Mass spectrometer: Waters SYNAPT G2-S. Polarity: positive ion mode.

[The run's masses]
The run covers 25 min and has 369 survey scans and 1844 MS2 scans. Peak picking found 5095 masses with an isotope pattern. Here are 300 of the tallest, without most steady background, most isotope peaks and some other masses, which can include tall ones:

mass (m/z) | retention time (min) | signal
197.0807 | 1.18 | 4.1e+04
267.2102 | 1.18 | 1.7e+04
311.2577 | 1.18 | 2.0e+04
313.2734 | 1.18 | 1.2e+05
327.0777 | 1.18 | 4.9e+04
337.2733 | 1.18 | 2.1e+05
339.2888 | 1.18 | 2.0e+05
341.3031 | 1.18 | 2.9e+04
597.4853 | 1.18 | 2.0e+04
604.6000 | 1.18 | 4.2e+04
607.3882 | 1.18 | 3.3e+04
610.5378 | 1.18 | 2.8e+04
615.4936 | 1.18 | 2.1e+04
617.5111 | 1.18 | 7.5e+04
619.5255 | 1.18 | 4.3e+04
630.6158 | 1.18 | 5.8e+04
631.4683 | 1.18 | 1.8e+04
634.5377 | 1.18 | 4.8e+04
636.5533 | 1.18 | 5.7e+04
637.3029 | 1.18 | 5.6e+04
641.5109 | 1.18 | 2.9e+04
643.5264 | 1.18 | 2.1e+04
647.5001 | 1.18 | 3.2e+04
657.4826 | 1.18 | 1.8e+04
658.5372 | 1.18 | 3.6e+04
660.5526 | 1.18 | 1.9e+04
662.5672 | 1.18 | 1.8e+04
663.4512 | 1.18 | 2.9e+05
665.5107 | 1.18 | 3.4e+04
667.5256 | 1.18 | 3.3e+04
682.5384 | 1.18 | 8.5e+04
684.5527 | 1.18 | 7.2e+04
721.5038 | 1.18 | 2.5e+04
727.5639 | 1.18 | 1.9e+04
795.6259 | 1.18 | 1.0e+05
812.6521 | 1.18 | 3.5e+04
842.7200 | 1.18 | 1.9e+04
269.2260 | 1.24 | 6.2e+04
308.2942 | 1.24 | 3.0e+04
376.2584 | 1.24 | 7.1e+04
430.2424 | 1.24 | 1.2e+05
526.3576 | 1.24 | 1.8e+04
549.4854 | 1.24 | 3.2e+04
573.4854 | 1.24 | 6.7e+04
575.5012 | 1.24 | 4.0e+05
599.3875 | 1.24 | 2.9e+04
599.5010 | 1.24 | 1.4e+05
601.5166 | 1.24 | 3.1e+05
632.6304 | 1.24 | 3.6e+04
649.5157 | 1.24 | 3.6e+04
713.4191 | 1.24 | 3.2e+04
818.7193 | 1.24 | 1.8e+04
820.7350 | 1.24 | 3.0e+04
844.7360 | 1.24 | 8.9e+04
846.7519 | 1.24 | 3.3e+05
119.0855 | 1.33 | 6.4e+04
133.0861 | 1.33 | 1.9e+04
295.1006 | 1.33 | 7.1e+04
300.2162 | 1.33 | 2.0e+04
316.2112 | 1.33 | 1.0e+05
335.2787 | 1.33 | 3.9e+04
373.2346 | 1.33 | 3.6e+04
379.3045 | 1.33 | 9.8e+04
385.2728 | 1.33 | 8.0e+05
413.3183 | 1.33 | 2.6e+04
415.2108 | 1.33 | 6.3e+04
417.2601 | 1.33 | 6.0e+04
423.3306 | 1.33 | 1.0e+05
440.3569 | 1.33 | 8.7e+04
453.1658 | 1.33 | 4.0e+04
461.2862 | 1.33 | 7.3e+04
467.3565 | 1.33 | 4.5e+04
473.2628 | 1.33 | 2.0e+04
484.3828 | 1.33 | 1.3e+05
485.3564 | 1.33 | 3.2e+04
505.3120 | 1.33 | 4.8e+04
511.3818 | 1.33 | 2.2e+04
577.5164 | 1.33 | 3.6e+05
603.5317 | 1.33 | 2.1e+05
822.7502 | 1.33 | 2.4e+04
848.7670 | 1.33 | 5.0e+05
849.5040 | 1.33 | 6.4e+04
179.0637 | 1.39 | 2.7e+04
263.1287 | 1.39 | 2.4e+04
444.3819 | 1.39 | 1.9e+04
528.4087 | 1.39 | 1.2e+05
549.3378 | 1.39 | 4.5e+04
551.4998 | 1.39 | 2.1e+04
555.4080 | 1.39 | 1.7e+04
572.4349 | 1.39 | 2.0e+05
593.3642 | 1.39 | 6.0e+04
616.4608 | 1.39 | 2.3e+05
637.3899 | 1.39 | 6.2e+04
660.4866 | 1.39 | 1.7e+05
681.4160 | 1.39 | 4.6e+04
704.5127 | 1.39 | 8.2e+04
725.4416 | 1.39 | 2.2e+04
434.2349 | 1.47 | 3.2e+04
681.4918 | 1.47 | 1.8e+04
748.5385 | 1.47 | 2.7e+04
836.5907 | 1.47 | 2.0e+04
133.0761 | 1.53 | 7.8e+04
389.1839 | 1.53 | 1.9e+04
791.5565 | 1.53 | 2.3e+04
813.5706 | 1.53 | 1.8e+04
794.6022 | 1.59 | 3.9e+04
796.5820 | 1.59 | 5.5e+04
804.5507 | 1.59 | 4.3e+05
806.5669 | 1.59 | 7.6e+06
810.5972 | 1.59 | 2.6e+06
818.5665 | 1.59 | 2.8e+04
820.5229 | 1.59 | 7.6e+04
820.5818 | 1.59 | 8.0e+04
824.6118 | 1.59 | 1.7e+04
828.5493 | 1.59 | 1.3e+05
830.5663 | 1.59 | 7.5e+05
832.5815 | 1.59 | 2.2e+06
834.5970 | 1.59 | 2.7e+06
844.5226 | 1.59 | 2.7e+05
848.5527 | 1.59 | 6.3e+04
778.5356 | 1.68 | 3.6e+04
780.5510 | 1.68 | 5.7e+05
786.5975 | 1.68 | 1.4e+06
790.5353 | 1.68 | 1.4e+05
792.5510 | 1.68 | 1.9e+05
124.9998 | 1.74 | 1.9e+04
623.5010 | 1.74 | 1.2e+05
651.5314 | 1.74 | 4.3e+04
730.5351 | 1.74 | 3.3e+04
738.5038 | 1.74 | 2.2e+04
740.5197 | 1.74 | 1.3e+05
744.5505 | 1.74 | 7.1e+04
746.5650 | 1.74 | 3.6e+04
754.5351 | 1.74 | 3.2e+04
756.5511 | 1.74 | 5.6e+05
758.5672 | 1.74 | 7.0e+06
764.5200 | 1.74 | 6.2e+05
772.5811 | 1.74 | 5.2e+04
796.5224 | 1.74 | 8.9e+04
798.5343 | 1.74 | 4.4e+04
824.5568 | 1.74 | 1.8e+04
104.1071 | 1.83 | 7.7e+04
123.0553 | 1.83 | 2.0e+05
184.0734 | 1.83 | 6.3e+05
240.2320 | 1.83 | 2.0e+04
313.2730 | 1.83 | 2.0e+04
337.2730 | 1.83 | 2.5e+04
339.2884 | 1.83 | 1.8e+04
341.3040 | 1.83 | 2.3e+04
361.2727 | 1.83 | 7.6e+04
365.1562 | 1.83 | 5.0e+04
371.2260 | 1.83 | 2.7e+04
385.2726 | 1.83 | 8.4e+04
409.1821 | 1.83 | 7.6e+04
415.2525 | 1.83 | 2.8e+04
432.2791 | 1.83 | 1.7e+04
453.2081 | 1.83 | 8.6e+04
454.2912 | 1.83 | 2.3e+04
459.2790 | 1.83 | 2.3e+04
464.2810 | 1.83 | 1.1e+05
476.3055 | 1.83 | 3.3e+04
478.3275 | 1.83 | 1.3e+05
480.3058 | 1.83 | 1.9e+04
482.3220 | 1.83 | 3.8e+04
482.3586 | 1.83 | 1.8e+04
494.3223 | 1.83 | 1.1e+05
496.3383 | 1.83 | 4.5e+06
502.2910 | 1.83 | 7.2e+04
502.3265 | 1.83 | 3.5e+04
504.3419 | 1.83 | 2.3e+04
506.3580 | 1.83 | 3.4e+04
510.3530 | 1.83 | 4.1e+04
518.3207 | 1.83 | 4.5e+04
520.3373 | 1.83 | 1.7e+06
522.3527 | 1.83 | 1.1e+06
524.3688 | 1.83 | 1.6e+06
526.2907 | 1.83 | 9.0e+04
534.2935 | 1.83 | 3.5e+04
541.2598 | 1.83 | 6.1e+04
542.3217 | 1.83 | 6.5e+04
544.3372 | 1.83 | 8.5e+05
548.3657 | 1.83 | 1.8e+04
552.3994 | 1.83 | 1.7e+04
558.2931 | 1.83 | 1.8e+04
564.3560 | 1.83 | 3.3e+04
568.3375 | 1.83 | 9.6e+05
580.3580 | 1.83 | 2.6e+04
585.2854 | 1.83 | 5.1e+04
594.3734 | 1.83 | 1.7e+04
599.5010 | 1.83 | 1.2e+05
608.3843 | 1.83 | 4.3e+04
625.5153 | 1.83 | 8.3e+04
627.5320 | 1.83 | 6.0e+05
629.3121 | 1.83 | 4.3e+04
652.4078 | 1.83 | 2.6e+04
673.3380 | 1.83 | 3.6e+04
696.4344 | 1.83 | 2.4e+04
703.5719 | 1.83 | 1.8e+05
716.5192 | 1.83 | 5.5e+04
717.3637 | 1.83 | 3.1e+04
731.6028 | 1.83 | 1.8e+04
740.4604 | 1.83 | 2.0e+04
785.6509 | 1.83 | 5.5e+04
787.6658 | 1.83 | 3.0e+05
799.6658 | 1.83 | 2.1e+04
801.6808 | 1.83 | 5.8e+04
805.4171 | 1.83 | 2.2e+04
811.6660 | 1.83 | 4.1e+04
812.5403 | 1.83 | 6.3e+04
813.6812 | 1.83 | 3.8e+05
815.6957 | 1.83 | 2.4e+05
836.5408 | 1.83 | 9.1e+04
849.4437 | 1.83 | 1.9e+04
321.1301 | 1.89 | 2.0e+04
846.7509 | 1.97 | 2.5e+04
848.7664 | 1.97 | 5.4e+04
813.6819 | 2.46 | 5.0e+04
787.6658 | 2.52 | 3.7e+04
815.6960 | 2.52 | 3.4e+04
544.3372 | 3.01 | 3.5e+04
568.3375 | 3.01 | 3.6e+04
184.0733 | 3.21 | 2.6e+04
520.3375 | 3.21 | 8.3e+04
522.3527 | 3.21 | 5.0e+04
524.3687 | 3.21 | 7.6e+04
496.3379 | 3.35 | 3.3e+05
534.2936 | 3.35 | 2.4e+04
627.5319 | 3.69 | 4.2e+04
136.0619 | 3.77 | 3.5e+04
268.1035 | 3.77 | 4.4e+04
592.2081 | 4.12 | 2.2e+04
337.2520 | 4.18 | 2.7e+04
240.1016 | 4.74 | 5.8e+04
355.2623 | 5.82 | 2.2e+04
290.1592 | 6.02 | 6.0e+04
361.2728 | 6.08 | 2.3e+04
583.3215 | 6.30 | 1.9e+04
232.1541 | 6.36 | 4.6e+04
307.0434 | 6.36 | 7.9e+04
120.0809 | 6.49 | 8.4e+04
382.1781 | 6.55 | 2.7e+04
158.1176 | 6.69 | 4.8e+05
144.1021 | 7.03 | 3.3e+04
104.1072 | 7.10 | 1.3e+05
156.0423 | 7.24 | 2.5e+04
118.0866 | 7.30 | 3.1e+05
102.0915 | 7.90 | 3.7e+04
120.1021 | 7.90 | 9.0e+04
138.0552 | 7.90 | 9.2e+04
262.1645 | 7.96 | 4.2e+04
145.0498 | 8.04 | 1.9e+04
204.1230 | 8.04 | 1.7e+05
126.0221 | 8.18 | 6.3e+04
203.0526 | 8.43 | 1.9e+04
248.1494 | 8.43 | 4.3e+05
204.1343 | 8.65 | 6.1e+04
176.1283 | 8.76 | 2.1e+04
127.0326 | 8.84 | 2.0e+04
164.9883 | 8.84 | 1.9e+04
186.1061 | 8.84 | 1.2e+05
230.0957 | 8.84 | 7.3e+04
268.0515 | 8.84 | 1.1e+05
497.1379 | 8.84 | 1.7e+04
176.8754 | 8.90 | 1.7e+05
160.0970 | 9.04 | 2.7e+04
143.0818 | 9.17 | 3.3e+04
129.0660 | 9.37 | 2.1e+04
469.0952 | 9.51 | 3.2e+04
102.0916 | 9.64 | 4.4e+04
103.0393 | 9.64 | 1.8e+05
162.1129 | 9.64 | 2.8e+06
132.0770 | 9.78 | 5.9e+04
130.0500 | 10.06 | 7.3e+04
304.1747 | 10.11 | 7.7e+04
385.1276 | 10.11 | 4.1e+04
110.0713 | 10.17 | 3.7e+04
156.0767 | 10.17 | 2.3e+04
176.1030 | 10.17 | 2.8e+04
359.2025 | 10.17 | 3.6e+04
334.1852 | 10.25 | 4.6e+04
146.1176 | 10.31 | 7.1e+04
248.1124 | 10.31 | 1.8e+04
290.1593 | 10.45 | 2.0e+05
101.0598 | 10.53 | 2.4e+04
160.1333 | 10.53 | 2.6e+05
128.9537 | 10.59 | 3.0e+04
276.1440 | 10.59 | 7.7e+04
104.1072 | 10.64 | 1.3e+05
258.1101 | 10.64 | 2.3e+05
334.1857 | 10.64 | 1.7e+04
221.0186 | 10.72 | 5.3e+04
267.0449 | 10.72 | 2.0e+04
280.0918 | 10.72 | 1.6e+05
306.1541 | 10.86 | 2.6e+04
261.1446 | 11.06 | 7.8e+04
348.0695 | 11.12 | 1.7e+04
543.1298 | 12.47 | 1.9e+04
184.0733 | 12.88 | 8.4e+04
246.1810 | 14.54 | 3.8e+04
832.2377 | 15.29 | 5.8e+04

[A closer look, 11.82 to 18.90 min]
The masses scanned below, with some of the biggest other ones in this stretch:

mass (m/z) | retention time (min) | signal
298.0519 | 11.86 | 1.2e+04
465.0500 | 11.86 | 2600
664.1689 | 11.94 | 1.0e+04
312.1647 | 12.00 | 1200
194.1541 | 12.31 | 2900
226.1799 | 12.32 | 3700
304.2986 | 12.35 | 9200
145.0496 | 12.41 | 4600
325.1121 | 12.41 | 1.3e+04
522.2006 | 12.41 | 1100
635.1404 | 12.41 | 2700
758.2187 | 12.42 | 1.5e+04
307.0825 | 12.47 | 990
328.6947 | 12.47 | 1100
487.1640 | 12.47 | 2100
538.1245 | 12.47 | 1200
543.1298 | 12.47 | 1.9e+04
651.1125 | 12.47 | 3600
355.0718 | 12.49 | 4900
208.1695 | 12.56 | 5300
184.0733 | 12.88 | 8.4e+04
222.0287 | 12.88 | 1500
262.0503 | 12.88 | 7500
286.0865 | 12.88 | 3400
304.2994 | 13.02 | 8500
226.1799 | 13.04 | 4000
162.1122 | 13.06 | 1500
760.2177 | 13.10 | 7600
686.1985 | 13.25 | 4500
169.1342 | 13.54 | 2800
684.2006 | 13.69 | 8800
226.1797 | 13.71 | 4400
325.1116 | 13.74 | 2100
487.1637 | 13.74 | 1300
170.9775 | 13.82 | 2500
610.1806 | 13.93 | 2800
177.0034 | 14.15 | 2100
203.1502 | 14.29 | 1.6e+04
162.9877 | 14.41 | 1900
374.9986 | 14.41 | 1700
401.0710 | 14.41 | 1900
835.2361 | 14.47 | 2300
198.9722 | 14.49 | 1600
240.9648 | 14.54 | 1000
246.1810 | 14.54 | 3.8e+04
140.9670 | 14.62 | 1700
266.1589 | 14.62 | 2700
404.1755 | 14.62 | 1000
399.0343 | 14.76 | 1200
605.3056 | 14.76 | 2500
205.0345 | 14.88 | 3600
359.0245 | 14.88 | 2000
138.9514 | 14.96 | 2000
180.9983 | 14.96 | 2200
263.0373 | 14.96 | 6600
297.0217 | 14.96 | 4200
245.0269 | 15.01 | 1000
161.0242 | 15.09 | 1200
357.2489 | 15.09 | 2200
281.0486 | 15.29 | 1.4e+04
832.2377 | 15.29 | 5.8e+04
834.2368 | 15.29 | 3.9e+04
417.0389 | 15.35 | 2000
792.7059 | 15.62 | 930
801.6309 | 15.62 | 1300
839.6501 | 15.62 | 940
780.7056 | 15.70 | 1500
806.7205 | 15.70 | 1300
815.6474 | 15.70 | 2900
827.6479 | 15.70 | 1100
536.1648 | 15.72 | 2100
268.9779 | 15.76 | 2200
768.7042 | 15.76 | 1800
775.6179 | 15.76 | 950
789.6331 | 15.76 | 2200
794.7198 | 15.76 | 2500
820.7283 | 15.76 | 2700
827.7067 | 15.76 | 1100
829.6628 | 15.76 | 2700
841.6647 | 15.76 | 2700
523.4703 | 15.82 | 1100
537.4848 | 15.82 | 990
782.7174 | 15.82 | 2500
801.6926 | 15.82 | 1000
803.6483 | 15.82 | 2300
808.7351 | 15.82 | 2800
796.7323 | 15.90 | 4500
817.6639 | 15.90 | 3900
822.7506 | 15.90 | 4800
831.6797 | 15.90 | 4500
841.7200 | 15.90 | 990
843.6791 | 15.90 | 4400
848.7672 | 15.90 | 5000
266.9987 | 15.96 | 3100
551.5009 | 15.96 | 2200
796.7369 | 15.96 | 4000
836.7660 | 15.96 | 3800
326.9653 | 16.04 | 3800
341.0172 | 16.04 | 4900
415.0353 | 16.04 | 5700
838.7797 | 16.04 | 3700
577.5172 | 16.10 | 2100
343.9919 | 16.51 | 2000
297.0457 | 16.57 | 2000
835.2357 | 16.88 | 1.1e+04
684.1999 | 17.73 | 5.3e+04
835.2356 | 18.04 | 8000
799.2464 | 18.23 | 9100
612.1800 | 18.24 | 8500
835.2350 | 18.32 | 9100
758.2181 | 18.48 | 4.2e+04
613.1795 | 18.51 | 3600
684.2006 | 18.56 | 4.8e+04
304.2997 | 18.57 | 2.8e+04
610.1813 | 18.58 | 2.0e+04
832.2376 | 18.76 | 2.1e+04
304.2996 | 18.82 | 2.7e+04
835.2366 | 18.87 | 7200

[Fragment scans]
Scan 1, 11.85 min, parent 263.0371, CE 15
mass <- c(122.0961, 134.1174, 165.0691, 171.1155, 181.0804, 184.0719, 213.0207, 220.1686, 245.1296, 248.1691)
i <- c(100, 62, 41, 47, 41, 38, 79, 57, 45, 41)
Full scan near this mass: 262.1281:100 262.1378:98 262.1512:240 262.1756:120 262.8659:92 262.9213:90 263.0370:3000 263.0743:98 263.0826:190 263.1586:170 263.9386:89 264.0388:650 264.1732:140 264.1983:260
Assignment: No annotation.

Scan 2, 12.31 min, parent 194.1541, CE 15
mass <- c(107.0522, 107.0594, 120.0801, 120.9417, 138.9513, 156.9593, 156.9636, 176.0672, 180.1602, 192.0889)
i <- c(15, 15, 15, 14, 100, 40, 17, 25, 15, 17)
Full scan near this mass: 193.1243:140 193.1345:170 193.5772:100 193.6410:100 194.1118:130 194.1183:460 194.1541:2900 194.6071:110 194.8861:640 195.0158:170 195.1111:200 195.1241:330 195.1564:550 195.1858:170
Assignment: No confident match or formula.

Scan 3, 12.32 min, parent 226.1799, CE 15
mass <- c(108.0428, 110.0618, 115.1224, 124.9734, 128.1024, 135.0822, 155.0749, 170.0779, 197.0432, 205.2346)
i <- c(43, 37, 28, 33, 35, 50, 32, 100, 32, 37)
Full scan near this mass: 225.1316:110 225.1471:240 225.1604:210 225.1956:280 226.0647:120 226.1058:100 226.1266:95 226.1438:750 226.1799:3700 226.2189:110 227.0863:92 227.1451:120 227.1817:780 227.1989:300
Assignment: Ion formula C13H24NO2+; adduct and structure open. This scan alone may not settle the call. Much of the strong signal is not assigned to this ion.

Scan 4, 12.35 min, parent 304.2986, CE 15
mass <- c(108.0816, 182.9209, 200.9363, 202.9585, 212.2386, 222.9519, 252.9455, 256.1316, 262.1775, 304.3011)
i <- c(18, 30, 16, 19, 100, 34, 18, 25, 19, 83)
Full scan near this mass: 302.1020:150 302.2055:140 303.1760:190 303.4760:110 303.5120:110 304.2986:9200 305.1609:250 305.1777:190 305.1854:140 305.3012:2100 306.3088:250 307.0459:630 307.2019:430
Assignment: Best ion formula, uncertain: C21H38N+. Much of the strong signal is not assigned to this ion.

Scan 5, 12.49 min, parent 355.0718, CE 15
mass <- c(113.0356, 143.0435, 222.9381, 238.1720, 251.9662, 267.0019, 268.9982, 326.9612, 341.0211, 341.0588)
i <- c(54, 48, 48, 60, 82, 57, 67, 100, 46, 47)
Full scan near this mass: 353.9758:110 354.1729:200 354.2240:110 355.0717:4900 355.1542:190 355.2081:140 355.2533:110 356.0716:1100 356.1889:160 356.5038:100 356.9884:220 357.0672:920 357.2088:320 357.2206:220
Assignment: Ion formula C10H19N4O6S2+; adduct and structure open. This scan alone may not settle the call. Much of the strong signal is not assigned to this ion.

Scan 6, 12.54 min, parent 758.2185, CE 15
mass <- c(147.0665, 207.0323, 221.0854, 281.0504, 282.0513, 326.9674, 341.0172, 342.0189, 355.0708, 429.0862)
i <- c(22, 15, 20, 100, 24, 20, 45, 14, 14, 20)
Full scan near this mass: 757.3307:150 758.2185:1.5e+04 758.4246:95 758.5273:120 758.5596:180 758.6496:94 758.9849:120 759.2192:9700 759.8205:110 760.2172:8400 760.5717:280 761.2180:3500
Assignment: Low-mass fragments fit 147.0665 C7H7N4+.

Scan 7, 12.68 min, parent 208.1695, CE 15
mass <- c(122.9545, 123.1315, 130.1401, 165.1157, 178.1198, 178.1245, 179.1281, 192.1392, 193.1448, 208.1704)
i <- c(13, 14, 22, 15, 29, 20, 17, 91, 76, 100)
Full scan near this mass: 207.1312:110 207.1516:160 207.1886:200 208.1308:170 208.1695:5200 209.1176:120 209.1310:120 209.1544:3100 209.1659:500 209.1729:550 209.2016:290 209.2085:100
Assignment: Best ion formula, uncertain: C13H22NO+. This scan alone may not settle the call.

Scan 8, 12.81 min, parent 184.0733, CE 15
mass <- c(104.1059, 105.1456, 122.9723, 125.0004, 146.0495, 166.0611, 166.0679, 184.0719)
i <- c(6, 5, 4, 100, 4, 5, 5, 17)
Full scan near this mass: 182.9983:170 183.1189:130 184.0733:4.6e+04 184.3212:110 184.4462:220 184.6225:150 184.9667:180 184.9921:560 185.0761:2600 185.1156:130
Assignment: Best ion formula, uncertain: C5H15NO4P+. This scan alone may not settle the call.
Peak formulas, by exact mass:
m/z 125.0004 C2H6O4P+
m/z 184.0719 precursor

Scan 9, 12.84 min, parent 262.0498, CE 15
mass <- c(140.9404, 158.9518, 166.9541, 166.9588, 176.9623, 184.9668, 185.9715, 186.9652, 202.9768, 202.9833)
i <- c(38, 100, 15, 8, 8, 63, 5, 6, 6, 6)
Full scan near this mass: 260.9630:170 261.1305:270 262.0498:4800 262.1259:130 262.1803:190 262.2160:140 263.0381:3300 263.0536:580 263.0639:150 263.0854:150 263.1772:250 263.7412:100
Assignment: Likely inorganic or metal-containing ion.

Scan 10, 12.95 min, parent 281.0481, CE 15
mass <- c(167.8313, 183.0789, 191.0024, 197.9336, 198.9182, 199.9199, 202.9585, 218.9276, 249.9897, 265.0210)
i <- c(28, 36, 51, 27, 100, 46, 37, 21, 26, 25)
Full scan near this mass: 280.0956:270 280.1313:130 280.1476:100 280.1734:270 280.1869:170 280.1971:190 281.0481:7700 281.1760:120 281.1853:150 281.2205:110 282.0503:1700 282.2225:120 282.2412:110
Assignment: Best ion formula, uncertain: C15H15KOP+. Possibly formed in the source. Much of the strong signal is not assigned to this ion.

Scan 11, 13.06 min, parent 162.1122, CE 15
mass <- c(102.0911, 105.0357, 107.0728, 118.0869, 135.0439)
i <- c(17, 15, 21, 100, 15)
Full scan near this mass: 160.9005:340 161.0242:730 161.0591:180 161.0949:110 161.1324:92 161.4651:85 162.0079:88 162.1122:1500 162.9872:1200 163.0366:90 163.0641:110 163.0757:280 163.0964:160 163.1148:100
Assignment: Best ion formula, uncertain: C7H16NO3+. The spectrum may be mixed.
Peak formulas, by exact mass:
m/z 102.0911 C5H12NO+
m/z 107.0728 C7H9N+•
m/z 118.0869 C5H12NO2+

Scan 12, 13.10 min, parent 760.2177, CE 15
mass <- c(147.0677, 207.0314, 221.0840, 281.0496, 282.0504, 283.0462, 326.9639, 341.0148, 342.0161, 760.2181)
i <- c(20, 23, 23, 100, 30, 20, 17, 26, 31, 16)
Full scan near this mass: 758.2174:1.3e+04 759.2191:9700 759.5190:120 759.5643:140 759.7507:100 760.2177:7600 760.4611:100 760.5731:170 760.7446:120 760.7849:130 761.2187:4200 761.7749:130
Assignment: Likely siloxane background ion.

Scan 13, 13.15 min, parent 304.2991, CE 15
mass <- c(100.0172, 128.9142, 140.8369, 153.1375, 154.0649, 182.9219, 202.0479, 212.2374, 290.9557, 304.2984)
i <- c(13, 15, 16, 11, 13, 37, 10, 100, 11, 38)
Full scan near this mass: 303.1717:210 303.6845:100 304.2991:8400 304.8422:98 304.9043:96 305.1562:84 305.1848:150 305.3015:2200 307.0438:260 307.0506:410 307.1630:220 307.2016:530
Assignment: Tentatively Benzododecinium, CCCCCCCCCCCC[N+](C)(C)Cc1ccccc1 or a related isomer (C21H38N, [M]+).

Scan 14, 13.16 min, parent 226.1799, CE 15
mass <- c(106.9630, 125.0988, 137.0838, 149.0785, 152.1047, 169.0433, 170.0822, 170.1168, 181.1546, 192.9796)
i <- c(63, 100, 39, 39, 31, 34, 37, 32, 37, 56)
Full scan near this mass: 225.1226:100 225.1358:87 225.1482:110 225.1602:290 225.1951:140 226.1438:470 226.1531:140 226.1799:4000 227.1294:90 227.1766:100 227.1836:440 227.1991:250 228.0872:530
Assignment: Best ion formula, uncertain: C13H24NO2+. This scan alone may not settle the call. Much of the strong signal is not assigned to this ion.

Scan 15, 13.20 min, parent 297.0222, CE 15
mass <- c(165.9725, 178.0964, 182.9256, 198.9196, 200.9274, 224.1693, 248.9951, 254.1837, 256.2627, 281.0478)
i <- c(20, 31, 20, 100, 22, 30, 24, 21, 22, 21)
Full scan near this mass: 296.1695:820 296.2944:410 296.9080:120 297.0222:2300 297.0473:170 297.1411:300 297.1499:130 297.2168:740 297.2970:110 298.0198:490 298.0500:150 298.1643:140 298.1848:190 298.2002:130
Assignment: Unknown. The spectrum may be mixed.

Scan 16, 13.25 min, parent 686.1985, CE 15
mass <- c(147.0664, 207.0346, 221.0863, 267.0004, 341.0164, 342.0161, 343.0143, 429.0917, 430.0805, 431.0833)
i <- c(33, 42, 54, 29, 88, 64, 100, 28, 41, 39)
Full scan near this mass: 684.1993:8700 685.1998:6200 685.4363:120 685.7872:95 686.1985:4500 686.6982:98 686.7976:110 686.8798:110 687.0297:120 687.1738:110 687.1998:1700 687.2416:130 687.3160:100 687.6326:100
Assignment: Low-mass fragments fit 147.0664 C7H7N4+.

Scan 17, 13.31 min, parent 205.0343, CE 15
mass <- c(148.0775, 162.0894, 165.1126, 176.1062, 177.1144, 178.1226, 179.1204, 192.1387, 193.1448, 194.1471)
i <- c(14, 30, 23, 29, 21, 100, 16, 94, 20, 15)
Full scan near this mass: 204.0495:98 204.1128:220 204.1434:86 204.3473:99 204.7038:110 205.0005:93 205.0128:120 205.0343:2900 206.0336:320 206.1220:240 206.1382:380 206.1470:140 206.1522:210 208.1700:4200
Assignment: No annotation.

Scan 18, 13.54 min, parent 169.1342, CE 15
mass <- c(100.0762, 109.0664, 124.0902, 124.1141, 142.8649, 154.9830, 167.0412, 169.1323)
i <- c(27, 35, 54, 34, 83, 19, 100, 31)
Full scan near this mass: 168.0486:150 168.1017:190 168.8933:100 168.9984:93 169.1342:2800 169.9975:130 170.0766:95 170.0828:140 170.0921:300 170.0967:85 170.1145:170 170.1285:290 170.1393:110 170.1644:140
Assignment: Neutral losses: CH3NO to 124.1141. Low-mass fragments fit 100.0762 C5H10NO+.

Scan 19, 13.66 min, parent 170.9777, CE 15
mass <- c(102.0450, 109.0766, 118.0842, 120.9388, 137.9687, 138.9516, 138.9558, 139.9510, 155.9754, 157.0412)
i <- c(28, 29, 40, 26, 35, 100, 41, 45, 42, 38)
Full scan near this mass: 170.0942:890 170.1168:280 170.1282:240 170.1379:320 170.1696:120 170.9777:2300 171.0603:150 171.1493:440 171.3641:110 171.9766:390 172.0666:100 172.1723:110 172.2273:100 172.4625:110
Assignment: Likely inorganic or metal-containing ion. This scan alone may not settle the call.

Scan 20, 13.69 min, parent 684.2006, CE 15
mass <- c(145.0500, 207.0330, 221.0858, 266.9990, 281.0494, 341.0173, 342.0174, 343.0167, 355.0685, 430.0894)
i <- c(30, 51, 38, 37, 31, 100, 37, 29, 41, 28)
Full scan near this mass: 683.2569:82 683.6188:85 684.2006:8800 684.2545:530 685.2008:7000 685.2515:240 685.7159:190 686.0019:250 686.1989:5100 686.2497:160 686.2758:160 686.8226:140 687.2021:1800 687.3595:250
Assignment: Low-mass fragments fit 145.0500 C6H9O4+.

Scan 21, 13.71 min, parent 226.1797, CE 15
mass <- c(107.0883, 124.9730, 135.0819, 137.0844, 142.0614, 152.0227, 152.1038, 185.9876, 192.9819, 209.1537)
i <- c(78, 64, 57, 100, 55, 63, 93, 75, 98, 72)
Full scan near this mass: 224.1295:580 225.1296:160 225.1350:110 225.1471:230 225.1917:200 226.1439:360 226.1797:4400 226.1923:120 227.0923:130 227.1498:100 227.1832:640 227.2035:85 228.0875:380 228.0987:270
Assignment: Best ion formula, uncertain: C13H24NO2+. Much of the strong signal is not assigned to this ion.

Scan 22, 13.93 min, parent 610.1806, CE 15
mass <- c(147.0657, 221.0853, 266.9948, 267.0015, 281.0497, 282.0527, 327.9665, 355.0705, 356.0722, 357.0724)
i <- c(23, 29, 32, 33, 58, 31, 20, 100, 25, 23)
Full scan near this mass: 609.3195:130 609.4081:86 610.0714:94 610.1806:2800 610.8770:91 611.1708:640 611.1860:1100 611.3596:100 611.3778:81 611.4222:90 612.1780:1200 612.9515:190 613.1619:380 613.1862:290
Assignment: Low-mass fragments fit 147.0657 C6H11O4+.

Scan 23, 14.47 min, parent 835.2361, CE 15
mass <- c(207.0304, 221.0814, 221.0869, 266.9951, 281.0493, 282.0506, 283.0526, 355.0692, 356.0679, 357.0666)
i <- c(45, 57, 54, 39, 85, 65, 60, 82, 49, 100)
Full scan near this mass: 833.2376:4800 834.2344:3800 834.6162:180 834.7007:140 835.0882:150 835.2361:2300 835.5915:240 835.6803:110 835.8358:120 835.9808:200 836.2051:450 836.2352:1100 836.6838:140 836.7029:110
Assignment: No confident match or formula.

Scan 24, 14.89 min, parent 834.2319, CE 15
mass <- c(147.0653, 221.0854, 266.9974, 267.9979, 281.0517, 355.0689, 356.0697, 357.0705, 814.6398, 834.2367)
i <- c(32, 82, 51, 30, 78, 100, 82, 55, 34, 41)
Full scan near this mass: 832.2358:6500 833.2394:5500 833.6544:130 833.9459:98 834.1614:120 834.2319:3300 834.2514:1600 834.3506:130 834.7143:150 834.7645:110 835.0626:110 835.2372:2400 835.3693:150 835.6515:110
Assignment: Low-mass fragments fit 147.0653 C6H11O4+. The spectrum may be mixed.

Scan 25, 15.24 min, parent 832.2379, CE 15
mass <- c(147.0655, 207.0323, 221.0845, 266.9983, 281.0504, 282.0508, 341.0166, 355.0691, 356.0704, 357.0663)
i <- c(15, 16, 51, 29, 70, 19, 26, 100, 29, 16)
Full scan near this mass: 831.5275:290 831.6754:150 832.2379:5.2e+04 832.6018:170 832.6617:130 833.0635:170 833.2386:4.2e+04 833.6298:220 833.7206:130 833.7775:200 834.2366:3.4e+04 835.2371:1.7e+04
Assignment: Low-mass fragments fit 147.0655 C6H11O4+.

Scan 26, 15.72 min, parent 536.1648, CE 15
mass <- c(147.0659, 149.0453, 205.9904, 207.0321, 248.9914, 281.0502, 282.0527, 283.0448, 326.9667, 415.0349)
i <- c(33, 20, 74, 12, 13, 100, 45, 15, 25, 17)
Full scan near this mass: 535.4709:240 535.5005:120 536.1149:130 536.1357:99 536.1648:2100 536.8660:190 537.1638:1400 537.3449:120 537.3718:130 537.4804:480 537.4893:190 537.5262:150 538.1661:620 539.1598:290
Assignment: Likely siloxane background ion.

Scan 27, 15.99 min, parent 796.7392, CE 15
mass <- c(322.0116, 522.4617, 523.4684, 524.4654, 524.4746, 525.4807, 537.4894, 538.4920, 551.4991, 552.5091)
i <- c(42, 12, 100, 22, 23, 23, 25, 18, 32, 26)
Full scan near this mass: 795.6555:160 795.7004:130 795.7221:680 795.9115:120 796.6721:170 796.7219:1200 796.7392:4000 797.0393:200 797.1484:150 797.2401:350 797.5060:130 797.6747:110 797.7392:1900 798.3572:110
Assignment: Ion formula C49H98NO6+; adduct and structure open. This scan alone may not settle the call.

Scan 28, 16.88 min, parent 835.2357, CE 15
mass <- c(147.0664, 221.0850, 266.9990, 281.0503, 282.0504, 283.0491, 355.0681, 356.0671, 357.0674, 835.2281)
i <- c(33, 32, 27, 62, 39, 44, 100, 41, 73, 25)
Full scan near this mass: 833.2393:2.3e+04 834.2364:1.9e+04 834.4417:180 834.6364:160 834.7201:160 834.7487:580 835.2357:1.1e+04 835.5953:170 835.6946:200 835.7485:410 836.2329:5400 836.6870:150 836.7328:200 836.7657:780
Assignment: Low-mass fragments fit 147.0664 C7H7N4+.

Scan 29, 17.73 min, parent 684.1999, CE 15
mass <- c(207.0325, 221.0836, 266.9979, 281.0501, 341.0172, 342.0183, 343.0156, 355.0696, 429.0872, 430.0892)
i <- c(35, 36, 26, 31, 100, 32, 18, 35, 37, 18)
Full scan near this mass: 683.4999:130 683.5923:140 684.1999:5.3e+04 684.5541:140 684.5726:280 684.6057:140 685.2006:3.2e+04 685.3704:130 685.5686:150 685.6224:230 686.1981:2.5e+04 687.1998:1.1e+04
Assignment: No annotation.

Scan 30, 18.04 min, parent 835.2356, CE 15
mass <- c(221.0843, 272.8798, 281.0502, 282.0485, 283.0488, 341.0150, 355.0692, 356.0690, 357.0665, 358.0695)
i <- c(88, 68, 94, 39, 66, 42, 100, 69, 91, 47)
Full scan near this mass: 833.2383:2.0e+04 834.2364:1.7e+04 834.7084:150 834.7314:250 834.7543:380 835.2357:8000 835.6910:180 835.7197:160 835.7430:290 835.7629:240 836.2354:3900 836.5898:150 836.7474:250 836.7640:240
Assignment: Unknown.

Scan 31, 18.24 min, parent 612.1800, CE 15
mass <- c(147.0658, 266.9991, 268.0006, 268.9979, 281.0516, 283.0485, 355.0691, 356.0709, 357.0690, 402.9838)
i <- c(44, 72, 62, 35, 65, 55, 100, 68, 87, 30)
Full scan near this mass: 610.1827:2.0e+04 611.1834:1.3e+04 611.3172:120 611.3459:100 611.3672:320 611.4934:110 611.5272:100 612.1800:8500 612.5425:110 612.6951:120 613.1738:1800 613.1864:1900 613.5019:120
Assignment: Low-mass fragments fit 147.0658 C6H11O4+.

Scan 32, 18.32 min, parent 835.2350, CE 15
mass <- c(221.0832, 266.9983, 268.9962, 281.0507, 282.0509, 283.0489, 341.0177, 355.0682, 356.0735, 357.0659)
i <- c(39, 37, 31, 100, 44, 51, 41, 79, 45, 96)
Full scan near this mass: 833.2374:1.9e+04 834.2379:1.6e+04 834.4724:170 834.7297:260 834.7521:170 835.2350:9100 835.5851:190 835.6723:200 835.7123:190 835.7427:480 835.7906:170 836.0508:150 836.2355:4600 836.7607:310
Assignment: Unassigned.

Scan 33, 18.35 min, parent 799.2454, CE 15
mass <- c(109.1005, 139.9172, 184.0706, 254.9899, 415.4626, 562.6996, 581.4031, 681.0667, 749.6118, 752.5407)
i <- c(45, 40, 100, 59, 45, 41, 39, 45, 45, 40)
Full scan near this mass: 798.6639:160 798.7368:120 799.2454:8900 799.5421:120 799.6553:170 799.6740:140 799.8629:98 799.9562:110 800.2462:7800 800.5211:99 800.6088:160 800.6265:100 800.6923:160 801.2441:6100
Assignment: Not annotated.

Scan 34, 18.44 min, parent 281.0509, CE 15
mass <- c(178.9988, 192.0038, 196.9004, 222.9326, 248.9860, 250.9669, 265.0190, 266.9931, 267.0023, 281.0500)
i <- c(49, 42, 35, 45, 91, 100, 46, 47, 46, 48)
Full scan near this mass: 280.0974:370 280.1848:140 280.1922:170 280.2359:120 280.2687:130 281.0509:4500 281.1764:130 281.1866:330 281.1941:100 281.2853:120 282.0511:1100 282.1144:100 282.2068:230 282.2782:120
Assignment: Not annotated.

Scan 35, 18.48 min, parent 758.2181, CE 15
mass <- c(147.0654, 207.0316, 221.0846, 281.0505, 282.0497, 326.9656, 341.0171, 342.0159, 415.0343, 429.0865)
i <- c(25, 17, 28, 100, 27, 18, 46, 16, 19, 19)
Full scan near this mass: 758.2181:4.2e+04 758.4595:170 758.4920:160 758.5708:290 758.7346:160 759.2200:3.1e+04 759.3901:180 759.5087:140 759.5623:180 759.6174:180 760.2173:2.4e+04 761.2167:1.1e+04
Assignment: Low-mass fragments fit 147.0654 C6H11O4+.

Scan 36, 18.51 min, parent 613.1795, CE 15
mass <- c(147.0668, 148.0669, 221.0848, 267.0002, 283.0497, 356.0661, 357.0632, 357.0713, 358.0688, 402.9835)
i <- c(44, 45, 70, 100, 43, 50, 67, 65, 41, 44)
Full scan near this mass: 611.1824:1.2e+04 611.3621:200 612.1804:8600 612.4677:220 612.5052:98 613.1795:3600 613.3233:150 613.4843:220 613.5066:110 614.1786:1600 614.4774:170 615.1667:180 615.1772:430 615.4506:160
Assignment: Low-mass fragments fit 147.0668 C7H7N4+.

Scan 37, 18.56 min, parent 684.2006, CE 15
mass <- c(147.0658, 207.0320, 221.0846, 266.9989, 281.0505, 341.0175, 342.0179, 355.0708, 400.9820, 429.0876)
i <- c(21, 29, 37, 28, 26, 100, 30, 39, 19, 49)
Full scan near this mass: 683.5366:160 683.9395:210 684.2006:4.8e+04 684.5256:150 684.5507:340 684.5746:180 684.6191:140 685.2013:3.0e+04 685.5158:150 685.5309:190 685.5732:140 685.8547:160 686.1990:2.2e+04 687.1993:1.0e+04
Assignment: Low-mass fragments fit 147.0658 C6H11O4+.

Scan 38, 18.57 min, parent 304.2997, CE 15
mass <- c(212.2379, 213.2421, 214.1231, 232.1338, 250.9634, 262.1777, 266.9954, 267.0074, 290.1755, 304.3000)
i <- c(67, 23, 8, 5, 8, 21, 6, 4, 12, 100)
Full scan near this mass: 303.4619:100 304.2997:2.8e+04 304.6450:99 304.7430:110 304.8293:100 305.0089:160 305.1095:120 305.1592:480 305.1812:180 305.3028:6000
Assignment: Ion formula C21H38N+; adduct and structure open. This scan alone may not settle the call.

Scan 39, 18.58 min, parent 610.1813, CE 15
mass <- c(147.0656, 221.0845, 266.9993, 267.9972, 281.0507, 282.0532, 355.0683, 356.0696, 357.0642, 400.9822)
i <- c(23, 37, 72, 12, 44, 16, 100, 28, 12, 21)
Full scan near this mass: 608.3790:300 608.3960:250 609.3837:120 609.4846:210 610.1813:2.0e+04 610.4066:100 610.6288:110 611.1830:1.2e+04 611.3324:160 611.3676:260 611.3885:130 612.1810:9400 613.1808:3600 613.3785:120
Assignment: Low-mass fragments fit 147.0656 C6H11O4+.

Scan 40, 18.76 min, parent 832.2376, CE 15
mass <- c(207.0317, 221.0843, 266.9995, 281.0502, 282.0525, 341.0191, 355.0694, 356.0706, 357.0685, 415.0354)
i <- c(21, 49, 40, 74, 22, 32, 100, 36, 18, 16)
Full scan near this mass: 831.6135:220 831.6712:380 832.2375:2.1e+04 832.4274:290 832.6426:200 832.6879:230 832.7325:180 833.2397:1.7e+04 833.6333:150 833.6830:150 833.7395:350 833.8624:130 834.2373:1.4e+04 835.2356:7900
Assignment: Unknown.

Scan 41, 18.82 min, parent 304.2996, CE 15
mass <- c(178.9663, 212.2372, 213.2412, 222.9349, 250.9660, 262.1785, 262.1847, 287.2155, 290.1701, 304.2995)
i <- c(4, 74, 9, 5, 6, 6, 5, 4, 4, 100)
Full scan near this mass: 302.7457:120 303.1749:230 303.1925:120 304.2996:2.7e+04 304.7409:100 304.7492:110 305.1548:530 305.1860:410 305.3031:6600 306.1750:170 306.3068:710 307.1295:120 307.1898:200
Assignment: Tentatively Benzododecinium, CCCCCCCCCCCC[N+](C)(C)Cc1ccccc1 or a related isomer (C21H38N, [M]+). This scan alone may not settle the call.
Peak formulas, by exact mass:
m/z 212.2372 C14H30N+
m/z 304.2995 precursor

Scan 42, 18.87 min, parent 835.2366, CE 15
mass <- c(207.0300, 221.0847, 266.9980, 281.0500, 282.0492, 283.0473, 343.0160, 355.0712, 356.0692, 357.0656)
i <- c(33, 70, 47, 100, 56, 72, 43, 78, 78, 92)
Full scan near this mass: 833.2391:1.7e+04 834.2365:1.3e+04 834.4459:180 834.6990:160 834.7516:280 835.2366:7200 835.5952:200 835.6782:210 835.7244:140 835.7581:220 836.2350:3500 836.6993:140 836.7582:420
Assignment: Unknown.

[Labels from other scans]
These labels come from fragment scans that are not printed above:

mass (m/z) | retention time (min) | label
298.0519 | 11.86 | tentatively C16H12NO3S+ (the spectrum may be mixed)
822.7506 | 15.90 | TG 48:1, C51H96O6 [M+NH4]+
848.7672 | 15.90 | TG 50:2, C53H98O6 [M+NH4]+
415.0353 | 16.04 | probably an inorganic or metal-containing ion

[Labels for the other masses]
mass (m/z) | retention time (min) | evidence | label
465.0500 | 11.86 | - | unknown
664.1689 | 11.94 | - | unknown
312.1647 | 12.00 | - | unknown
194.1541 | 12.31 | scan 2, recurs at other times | unknown (perhaps background, or a peak's tail)
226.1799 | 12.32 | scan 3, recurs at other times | probably C13H24NO2+ (the spectrum may be mixed) (perhaps background, or a peak's tail)
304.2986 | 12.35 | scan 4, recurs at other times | tentatively C21H38N+ (the spectrum may be mixed) (perhaps background, or a peak's tail)
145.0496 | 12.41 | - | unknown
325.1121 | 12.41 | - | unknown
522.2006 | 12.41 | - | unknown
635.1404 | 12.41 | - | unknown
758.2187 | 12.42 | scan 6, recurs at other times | unknown (perhaps background, or a peak's tail)
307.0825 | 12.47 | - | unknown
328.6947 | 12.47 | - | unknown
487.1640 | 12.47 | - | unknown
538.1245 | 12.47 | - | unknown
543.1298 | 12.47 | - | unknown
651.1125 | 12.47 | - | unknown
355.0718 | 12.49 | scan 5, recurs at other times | probably C10H19N4O6S2+ (the spectrum may be mixed) (perhaps background, or a peak's tail)
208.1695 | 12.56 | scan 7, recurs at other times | tentatively C13H22NO+ (perhaps background, or a peak's tail)
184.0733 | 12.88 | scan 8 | tentatively C5H15NO4P+
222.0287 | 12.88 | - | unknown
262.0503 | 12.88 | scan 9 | probably an inorganic or metal-containing ion
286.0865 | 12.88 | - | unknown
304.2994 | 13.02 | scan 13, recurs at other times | tentatively Benzododecinium or an isomer, C21H38N [M]+, usually a lab contaminant (perhaps background, or a peak's tail)
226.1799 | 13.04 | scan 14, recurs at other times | tentatively C13H24NO2+ (the spectrum may be mixed) (perhaps background, or a peak's tail)
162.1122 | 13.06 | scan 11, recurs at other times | tentatively C7H16NO3+ (the spectrum may be mixed) (perhaps background, or a peak's tail)
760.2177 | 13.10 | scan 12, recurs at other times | probably a siloxane background ion (perhaps background, or a peak's tail)
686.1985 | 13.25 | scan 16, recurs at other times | unknown (perhaps background, or a peak's tail)
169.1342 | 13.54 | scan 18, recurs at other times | unknown (perhaps background, or a peak's tail)
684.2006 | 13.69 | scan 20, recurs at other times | unknown (perhaps background, or a peak's tail)
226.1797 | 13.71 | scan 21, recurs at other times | tentatively C13H24NO2+ (the spectrum may be mixed) (perhaps background, or a peak's tail)
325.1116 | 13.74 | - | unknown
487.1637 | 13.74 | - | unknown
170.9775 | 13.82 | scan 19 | probably an inorganic or metal-containing ion
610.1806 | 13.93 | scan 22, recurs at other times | unknown (perhaps background, or a peak's tail)
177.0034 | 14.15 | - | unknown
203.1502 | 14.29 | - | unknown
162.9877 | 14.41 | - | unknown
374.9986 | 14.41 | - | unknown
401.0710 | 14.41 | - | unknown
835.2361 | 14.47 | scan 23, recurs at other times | unknown (perhaps background, or a peak's tail)
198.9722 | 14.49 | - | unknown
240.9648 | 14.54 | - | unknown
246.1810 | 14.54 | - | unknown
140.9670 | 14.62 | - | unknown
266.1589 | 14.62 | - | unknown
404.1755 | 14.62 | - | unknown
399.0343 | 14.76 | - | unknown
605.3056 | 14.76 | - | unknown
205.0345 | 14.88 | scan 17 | unknown
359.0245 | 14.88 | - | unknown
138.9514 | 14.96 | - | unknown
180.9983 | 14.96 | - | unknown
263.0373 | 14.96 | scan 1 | unknown
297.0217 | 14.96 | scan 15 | unknown
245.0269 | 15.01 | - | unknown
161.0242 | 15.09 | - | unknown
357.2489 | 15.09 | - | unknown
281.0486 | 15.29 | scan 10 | tentatively C15H15KOP+ (the spectrum may be mixed)
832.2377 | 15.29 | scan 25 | unknown
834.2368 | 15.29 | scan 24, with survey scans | probably an isotope peak of 832.2377
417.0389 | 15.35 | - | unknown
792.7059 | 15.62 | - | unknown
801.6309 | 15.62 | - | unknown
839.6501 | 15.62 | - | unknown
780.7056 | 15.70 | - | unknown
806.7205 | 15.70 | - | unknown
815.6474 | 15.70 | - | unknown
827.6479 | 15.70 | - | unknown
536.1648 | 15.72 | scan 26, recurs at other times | probably a siloxane background ion (perhaps background, or a peak's tail)
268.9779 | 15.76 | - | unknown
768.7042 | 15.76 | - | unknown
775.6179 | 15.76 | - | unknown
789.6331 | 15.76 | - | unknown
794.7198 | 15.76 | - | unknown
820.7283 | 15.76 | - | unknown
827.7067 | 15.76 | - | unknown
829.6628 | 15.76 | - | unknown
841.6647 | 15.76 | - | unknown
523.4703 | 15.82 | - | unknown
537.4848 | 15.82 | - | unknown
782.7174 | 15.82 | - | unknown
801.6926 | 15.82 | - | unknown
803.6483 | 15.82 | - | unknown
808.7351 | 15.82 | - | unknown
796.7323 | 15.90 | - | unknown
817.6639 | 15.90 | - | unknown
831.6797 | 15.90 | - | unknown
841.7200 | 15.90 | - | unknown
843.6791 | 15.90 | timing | probably [M+K]+ of the molecule that gives 822.7506 (TG 48:1)
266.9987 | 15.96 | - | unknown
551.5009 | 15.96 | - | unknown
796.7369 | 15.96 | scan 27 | probably C49H98NO6+
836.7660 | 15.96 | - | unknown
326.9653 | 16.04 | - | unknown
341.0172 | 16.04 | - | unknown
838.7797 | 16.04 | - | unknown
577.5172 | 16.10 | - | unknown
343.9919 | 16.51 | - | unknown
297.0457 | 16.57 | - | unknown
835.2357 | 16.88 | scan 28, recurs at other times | unknown (perhaps background, or a peak's tail)
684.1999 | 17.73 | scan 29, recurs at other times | unknown (perhaps background, or a peak's tail)
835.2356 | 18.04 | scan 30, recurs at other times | unknown (perhaps background, or a peak's tail)
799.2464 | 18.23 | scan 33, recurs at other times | unknown (perhaps background, or a peak's tail)
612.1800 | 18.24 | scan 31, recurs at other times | unknown (perhaps background, or a peak's tail)
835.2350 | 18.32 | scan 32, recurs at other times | unknown (perhaps background, or a peak's tail)
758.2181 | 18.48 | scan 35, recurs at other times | unknown (perhaps background, or a peak's tail)
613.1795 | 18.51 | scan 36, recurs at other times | unknown (perhaps background, or a peak's tail)
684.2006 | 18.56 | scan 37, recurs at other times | unknown (perhaps background, or a peak's tail)
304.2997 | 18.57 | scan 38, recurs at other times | probably C21H38N+ (perhaps background, or a peak's tail)
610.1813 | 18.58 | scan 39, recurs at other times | unknown (perhaps background, or a peak's tail)
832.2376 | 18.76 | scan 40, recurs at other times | unknown (perhaps background, or a peak's tail)
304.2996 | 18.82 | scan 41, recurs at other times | tentatively Benzododecinium or an isomer, C21H38N [M]+, usually a lab contaminant (perhaps background, or a peak's tail)
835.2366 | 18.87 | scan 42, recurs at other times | unknown (perhaps background, or a peak's tail)

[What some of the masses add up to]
- At 15.90 min, 2 masses probably come from one molecule, TG 48:1 (C51H96O6): 822.7506 [M+NH4]+ and 843.6791 [M+K]+.